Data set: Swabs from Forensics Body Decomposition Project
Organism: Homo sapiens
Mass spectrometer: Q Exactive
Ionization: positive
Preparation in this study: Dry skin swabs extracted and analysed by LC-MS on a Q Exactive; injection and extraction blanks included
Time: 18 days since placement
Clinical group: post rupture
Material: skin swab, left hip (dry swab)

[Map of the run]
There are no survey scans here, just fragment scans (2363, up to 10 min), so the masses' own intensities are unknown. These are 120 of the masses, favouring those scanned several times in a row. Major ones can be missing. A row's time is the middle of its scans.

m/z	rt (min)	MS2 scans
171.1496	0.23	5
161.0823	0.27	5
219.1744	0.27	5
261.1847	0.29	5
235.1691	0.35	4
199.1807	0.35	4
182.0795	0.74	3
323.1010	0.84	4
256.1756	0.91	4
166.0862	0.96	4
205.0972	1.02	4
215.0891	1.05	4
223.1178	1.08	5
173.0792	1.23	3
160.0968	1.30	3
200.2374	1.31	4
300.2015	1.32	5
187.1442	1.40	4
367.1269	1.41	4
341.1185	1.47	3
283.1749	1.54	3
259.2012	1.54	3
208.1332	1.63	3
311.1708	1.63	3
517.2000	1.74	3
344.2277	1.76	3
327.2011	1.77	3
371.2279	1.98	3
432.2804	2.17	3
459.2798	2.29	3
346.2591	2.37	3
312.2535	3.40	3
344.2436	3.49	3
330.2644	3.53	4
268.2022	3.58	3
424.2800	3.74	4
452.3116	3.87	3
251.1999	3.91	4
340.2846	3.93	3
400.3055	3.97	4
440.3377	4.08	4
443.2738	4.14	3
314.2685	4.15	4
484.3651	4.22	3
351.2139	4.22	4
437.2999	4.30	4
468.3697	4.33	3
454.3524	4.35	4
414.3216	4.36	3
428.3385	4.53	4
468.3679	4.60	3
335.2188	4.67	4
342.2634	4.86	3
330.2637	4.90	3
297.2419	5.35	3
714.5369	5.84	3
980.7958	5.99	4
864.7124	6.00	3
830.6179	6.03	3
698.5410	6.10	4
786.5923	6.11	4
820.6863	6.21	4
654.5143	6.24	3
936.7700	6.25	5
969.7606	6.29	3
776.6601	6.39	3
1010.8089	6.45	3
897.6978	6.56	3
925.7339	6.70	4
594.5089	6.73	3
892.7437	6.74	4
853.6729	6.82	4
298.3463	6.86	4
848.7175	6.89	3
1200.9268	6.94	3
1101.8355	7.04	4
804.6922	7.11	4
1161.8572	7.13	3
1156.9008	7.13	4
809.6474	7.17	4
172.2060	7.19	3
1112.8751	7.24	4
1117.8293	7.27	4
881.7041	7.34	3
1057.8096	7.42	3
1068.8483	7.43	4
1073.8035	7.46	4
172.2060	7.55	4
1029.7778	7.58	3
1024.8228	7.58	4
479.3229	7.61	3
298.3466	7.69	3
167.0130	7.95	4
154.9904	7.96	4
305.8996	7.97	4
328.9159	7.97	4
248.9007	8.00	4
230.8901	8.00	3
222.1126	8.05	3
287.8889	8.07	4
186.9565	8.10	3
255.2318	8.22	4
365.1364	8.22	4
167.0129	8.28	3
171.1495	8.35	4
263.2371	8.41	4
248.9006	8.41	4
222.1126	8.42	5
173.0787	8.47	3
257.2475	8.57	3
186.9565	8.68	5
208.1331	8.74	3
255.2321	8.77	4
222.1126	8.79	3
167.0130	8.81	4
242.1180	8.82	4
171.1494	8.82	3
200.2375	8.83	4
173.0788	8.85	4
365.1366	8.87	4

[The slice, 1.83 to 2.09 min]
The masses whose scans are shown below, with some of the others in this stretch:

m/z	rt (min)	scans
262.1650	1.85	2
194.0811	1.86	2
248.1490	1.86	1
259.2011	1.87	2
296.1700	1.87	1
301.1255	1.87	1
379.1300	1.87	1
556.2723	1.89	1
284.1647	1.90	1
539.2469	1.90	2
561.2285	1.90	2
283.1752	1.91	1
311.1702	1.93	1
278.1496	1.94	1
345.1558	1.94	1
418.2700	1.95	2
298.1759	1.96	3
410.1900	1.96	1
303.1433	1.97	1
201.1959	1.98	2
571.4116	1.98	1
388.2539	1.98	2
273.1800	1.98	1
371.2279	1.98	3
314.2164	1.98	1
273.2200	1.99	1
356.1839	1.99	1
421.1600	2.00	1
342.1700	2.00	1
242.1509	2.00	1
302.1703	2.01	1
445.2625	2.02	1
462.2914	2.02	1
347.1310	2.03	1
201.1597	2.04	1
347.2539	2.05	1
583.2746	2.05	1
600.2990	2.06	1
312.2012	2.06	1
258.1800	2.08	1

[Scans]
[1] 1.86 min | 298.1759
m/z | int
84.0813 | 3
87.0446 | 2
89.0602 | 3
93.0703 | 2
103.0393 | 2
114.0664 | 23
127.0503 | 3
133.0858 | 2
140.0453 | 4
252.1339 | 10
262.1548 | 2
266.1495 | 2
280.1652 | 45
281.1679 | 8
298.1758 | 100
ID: Formula C14H23N3O4 ([M+H]+), rings plus double bonds: 5. No structure assigned.
Assigned peaks:
84.0813: C5H10N+
87.0446: C4H7O2+
93.0703: C7H9+
103.0393: C4H7O3+ (C10H17N3O lost)
114.0664: C4H8N3O+ (C10H16O3 lost)
127.0503: C5H7N2O2+ (C9H17NO2 lost)
140.0453: C5H6N3O2+ (C9H18O2 lost)
252.1339: C12H18N3O3+ (C2H6O lost)
262.1548: C14H20N3O2+ (2 H2O lost)
266.1495: C13H20N3O3+ (CH4O lost)
280.1652: C14H22N3O3+ (H2O lost)
298.1758: precursor

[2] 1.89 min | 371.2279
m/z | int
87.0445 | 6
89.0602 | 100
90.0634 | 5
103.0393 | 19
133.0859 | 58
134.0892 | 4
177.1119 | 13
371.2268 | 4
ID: The ion is C16H35O9+. Likely class: Organooxygen compounds. Possibly formed in the source.
Assigned peaks:
87.0445: C4H7O2+
89.0602: C4H9O2+
103.0393: C4H7O3+
177.1119: C8H17O4+ (C8H18O5 lost)
371.2268: precursor

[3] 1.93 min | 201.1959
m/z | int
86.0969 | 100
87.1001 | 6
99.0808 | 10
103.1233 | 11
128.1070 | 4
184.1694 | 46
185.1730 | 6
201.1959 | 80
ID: C11H24N2O, [M+H]+, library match (level 2). SMILES CCCCCC(=O)NCCCCCN.
Assigned peaks:
86.0969: C5H12N+ from *CCCCCN
99.0808: C6H11O+ from *C(=O)CCCCC
103.1233: C5H15N2+ from *NCCCCCN
128.1070: C7H14NO+ from *CNC(=O)CCCCC
184.1694: C11H22NO+ (NH3 lost)
201.1959: precursor

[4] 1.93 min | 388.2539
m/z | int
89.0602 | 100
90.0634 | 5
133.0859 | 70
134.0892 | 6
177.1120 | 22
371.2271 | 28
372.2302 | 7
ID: [M+NH4]+ of C16H34O9: Octaethylene glycol, OCCOCCOCCOCCOCCOCCOCCOCCO. Likely class: Organooxygen compounds.
Assigned peaks:
89.0602: C4H9O2+ from *CCOCCO
177.1120: C8H17O4+ from *CCOCCOCCOCCO
371.2271: C16H35O9+ (NH3 lost)
Structure candidates for C16H34O9 [M+NH4]+, most likely first:
Octaethylene glycol, OCCOCCOCCOCCOCCOCCOCCOCCO 0.90
other 0.10

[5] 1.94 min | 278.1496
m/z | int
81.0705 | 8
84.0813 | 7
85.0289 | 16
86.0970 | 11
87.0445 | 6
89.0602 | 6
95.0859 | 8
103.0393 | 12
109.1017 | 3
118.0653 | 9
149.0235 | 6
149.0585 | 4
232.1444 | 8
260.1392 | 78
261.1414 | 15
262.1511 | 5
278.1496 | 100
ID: Best ion formula, uncertain: C14H20N3O3+.
Assigned peaks:
81.0705: C6H9+ (C8H11N3O3 lost)
84.0813: C5H10N+ (C9H10N2O3 lost)
85.0289: C4H5O2+ (C10H15N3O lost)
86.0970: C5H12N+ (C9H8N2O3 lost)
87.0445: C4H7O2+ (C10H13N3O lost)
95.0859: C7H11+ (C7H9N3O3 lost)
103.0393: C4H7O3+ (C10H13N3 lost)
109.1017: C8H13+ (C6H7N3O3 lost)
118.0653: C8H8N+ (C6H12N2O3 lost)
149.0235: C8H5O3+ (C6H15N3 lost)
232.1444: C13H18N3O+ (CH2O2 lost)
260.1392: C14H18N3O2+ (H2O lost)
278.1496: precursor

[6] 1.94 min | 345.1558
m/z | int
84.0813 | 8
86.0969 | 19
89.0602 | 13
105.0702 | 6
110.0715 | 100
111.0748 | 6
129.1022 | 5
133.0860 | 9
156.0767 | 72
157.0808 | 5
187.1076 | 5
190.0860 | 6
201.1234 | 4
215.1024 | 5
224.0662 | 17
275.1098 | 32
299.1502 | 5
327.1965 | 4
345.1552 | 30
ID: Ion C17H21N4O4+, likely [M+H]+ of C17H20N4O4; structure open. Likely class: Carboxylic acids and derivatives.
Assigned peaks:
84.0813: C5H10N+
86.0969: C5H12N+
105.0702: C8H9+
110.0715: C5H8N3+
129.1022: C6H13N2O+
156.0767: C6H10N3O2+ (C11H11NO2 lost)
187.1076: C8H15N2O3+ (C9H6N2O lost)
190.0860: C11H12NO2+ (C6H9N3O2 lost)
201.1234: C9H17N2O3+ (C8H4N2O lost)
215.1024: C9H15N2O4+ (C8H6N2 lost)
224.0662: C9H10N3O4+ (C8H11N lost)
299.1502: C16H19N4O2+ (CH2O2 lost)
345.1552: precursor
Structure candidates for C17H20N4O4 [M+H]+, most likely first:
O=C(CC(=O)NC(Cc1cnc[nH]1)C(=O)O)NCCc1ccccc1 (in silico) 0.22
other 0.78

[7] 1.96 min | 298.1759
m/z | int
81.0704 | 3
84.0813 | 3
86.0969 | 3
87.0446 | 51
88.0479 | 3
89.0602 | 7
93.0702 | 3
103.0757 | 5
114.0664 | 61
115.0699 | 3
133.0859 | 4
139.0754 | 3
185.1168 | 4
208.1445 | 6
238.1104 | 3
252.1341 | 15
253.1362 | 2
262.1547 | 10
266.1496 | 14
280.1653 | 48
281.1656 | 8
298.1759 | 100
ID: The ion is best explained as C14H24N3O4+.
Assigned peaks:
81.0704: C6H9+
84.0813: C5H10N+
86.0969: C5H12N+
87.0446: C4H7O2+
93.0702: C7H9+
103.0757: C5H11O2+ (C9H13N3O2 lost)
114.0664: C4H8N3O+ (C10H16O3 lost)
139.0754: C8H11O2+ (C6H13N3O2 lost)
185.1168: C10H17O3+ (C4H7N3O lost)
208.1445: C11H18N3O+ (C3H6O3 lost)
252.1341: C12H18N3O3+ (C2H6O lost)
262.1547: C14H20N3O2+ (2 H2O lost)
266.1496: C13H20N3O3+ (CH4O lost)
280.1653: C14H22N3O3+ (H2O lost)
298.1759: precursor

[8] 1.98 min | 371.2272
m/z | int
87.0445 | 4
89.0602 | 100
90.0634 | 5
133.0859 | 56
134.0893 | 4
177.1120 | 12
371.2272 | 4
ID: Elutes with scan 4, and the two masses fit one molecule, C16H34O9, as [M+NH4]+ there and [M+H]+ here. The ion is then C16H35O9+.
Assigned peaks:
87.0445: C4H7O2+
89.0602: C4H9O2+
177.1120: C8H17O4+ (C8H18O5 lost)
371.2272: precursor

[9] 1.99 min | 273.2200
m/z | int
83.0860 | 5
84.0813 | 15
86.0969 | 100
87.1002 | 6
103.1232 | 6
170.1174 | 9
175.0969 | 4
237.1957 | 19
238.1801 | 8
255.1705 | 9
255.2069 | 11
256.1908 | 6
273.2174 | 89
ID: No annotation.

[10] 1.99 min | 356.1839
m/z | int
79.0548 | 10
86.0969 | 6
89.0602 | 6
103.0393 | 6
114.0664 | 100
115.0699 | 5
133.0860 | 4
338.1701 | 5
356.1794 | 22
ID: Tentative formulas, best first: C13H30N3O6S+, score 0.62. Top candidate: [M+H]+ of C13H29N3O6S. If C13H30N3O6S+: assigned ions: 114.0664 C4H8N3O+, 103.0393 C4H7O3+, 89.0602 C4H9O2+, 86.0969 C5H12N+, 79.0548 C6H7+.

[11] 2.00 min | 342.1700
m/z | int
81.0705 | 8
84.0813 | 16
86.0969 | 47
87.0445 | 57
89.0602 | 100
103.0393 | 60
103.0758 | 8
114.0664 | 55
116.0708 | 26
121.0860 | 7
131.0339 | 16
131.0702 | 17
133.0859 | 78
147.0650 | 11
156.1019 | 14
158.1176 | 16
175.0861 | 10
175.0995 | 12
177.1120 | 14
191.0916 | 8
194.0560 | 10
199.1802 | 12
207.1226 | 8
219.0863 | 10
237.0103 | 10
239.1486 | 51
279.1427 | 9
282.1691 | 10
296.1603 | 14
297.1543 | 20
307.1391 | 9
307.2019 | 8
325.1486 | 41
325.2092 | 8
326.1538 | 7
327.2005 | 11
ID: Tentative formulas, best first: C20H24NO4+, score 0.63. If C20H24NO4+: assigned ions: 158.1176 C8H16NO2+, 156.1019 C8H14NO2+, 147.0650 C6H11O4+, 131.0702 C6H11O3+, 131.0339 C5H7O4+, 121.0860 C5H13O3+, 116.0708 C5H10NO2+, 103.0758 C5H11O2+, 103.0393 C4H7O3+, 87.0445 C4H7O2+, 86.0969 C5H12N+, 84.0813 C5H10N+, 81.0705 C6H9+.

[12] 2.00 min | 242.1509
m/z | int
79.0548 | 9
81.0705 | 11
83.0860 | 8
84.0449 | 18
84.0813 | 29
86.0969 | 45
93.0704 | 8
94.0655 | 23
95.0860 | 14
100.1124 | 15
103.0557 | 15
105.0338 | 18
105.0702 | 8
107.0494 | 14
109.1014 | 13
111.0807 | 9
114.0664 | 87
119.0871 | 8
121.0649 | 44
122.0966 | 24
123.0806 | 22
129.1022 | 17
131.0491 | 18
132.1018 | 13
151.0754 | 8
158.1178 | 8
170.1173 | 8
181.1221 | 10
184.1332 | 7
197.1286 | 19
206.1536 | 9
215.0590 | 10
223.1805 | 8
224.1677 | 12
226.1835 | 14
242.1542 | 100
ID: Small ions: 158.1178 C8H16NO2+, 123.0806 C8H11O+, 122.0966 C8H12N+, 121.0649 C8H9O+, 114.0664 C4H8N3O+, 111.0807 C7H11O+, 109.1014 C8H13+, 107.0494 C7H7O+, 105.0702 C8H9+, 100.1124 C6H14N+, 95.0860 C7H11+, 94.0655 C6H8N+, 93.0704 C7H9+, 86.0969 C5H12N+, 84.0813 C5H10N+, 84.0449 C4H6NO+, 83.0860 C6H11+, 81.0705 C6H9+, 79.0548 C6H7+. Commonly read as 86.0969 (leucine or isoleucine immonium), 84.0813 (lysine or pipecolate immonium), 84.0449 (glutamate or glutamine fragment), though other structures fit.

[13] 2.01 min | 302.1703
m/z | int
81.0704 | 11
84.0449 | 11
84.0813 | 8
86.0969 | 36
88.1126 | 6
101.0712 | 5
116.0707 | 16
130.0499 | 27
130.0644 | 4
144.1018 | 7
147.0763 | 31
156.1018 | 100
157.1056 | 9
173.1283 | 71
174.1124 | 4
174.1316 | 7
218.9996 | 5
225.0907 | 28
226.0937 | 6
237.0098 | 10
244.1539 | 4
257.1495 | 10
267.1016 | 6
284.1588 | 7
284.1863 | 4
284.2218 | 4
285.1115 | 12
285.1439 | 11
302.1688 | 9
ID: Ion C13H24N3O5+; neutral C13H23N3O5, RDBE 4; structure open.
Assigned peaks:
81.0704: C6H9+
84.0449: C4H6NO+
84.0813: C5H10N+
86.0969: C5H12N+
88.1126: C5H14N+
101.0712: C4H9N2O+
116.0707: C5H10NO2+ (C8H14N2O3 lost)
130.0499: C5H8NO3+ (C8H16N2O2 lost)
130.0644: C9H8N+
144.1018: C7H14NO2+ (C6H10N2O3 lost)
147.0763: C5H11N2O3+ (C8H13NO2 lost)
156.1018: C8H14NO2+ (C5H10N2O3 lost)
173.1283: C8H17N2O2+ (C5H7NO3 lost)
174.1124: C8H16NO3+ (C5H8N2O2 lost)
244.1539: C12H22NO4+ (CH2N2O lost)
257.1495: C12H21N2O4+ (CH3NO lost)
285.1439: C13H21N2O5+ (NH3 lost)
302.1688: precursor

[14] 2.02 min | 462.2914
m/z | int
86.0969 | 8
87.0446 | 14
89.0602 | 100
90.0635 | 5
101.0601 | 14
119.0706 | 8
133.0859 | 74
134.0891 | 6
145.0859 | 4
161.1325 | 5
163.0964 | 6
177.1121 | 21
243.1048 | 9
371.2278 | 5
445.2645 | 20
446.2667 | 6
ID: The ion is C19H44NO11+.
Assigned peaks:
87.0446: C4H7O2+
89.0602: C4H9O2+
101.0601: C5H9O2+
119.0706: C5H11O3+
145.0859: C7H13O3+
161.1325: C12H17+
163.0964: C7H15O4+
177.1121: C8H17O4+
371.2278: C16H35O9+ (C3H9NO2 lost)
445.2645: C19H41O11+ (NH3 lost)

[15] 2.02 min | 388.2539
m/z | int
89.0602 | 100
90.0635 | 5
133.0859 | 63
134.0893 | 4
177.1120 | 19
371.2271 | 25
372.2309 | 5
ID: [M+NH4]+ of C16H34O9: Octaethylene glycol, OCCOCCOCCOCCOCCOCCOCCOCCO. Likely class: Organooxygen compounds.
Assigned peaks:
89.0602: C4H9O2+ from *CCOCCO
177.1120: C8H17O4+ from *CCOCCOCCOCCO
371.2271: C16H35O9+ (NH3 lost)
Structure candidates for C16H34O9 [M+NH4]+, most likely first:
Octaethylene glycol, OCCOCCOCCOCCOCCOCCOCCOCCO 0.90
other 0.10

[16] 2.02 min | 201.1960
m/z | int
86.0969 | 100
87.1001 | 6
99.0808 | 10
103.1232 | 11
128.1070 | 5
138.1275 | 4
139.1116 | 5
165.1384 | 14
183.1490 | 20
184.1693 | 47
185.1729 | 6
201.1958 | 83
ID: [M+H]+ of C11H24N2O; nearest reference CCCCCC(=O)NCCCCCN, or a close isomer.
Assigned peaks:
86.0969: C5H12N+ (C6H13NO lost)
99.0808: C6H11O+ (C5H14N2 lost)
103.1232: C5H15N2+ (C6H10O lost)
128.1070: C7H14NO+ (C4H11N lost)
184.1693: C11H22NO+ (NH3 lost)
201.1958: precursor

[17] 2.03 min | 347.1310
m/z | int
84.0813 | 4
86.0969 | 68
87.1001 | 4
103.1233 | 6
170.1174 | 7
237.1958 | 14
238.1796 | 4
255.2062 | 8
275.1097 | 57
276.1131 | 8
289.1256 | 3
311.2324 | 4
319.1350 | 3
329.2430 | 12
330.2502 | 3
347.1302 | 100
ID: Small ions: 103.1233 C5H15N2+, 86.0969 C5H12N+, 84.0813 C5H10N+. Commonly read as 86.0969 (leucine or isoleucine immonium), though other structures fit.

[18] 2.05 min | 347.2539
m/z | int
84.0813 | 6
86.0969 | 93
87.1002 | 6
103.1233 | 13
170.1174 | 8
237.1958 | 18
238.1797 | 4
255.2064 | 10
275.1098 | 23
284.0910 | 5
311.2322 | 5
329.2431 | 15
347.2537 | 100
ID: Ion C17H35N2O5+, likely [M+H]+ of C17H34N2O5; structure open.
Assigned peaks:
84.0813: C5H10N+
86.0969: C5H12N+
103.1233: C5H15N2+
170.1174: C9H16NO2+ (C8H19NO3 lost)
237.1958: C14H25N2O+
238.1797: C14H24NO2+
255.2064: C14H27N2O2+ (C3H8O3 lost)
311.2322: C17H31N2O3+ (2 H2O lost)
329.2431: C17H33N2O4+ (H2O lost)
347.2537: precursor
Structure candidates for C17H34N2O5 [M+H]+, most likely first:
NCCCCCNC(=O)CCCCCCCC(=O)OCC(O)CO (in silico) 0.13
NCCCCNC(=O)CCCCCCCCC(=O)OCC(O)CO (in silico) 0.04
other 0.83

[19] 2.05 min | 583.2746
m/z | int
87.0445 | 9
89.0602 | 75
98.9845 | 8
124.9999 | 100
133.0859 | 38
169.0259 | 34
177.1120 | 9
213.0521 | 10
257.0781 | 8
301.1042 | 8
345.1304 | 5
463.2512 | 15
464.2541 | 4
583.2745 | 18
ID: Ion C22H48O15P+, likely [M+H]+ of C22H47O15P; structure open. Likely class: Organic phosphoric acids and derivatives.
Assigned peaks:
87.0445: C4H7O2+
89.0602: C4H9O2+
98.9845: H4O4P+
124.9999: C2H6O4P+
169.0259: C4H10O5P+
177.1120: C8H17O4+
213.0521: C6H14O6P+
257.0781: C8H18O7P+
301.1042: C10H22O8P+
345.1304: C12H26O9P+
583.2745: precursor
Structure candidates for C22H47O15P [M+H]+, most likely first:
O=P(O)(O)OCCOCCOCCOCCOCCOCCOCCOCCOCCOCCOCCO (in silico) 0.20
other 0.80

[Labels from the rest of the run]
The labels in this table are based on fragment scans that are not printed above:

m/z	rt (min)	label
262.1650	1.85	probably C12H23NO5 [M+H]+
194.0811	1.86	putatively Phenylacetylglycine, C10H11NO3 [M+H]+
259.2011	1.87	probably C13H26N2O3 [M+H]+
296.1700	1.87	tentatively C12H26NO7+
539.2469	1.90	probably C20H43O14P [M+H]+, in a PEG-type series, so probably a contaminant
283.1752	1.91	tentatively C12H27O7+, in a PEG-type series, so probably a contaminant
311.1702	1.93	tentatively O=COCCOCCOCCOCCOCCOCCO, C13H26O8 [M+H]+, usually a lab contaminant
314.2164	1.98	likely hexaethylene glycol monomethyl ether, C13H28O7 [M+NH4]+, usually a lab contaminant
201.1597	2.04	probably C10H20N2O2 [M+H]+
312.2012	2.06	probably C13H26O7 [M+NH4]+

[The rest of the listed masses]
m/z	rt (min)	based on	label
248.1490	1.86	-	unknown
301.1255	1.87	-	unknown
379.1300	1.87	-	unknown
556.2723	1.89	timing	probably [M+NH4]+ of the molecule that gives 539.2469 (C20H43O14P), in a PEG-type series, so probably a contaminant
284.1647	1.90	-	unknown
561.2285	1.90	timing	probably [M+Na]+ of the molecule that gives 539.2469 (C20H43O14P), in a PEG-type series, so probably a contaminant
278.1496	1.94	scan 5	tentatively C14H20N3O3+
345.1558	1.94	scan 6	probably C17H20N4O4 [M+H]+
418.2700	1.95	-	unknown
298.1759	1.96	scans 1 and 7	probably C14H23N3O4 [M+H]+
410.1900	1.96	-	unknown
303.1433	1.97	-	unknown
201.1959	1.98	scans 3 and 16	putatively CCCCCC(=O)NCCCCCN, C11H24N2O [M+H]+
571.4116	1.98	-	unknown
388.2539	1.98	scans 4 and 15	Octaethylene glycol, C16H34O9 [M+NH4]+, usually a lab contaminant
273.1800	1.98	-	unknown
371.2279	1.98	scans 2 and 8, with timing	probably [M+H]+ of the molecule that gives 388.2539 (Octaethylene glycol), usually a lab contaminant
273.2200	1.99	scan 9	unknown
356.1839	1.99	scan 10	unknown
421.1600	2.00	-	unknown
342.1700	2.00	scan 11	unknown
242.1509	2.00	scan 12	unknown
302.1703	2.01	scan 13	C13H24N3O5+
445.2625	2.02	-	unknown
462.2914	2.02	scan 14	C19H44NO11+
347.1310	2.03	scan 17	unknown
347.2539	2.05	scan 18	probably C17H34N2O5 [M+H]+
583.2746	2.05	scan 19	probably C22H47O15P [M+H]+, in a PEG-type series, so probably a contaminant
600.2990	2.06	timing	probably [M+NH4]+ of the molecule that gives 583.2746 (C22H47O15P), in a PEG-type series, so probably a contaminant
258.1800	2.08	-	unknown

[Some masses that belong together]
- At 1.90 min, 3 masses probably come from one molecule, C20H43O14P, in a PEG-type series, so probably a contaminant: 539.2469 [M+H]+, 561.2285 [M+Na]+ and 556.2723 [M+NH4]+.
- At 1.98 min, 2 masses probably come from one molecule, Octaethylene glycol (C16H34O9), usually a lab contaminant: 388.2539 [M+NH4]+ and 371.2279 [M+H]+.
- At 2.05 min, 2 masses probably come from one molecule, C22H47O15P, in a PEG-type series, so probably a contaminant: 583.2746 [M+H]+ and 600.2990 [M+NH4]+.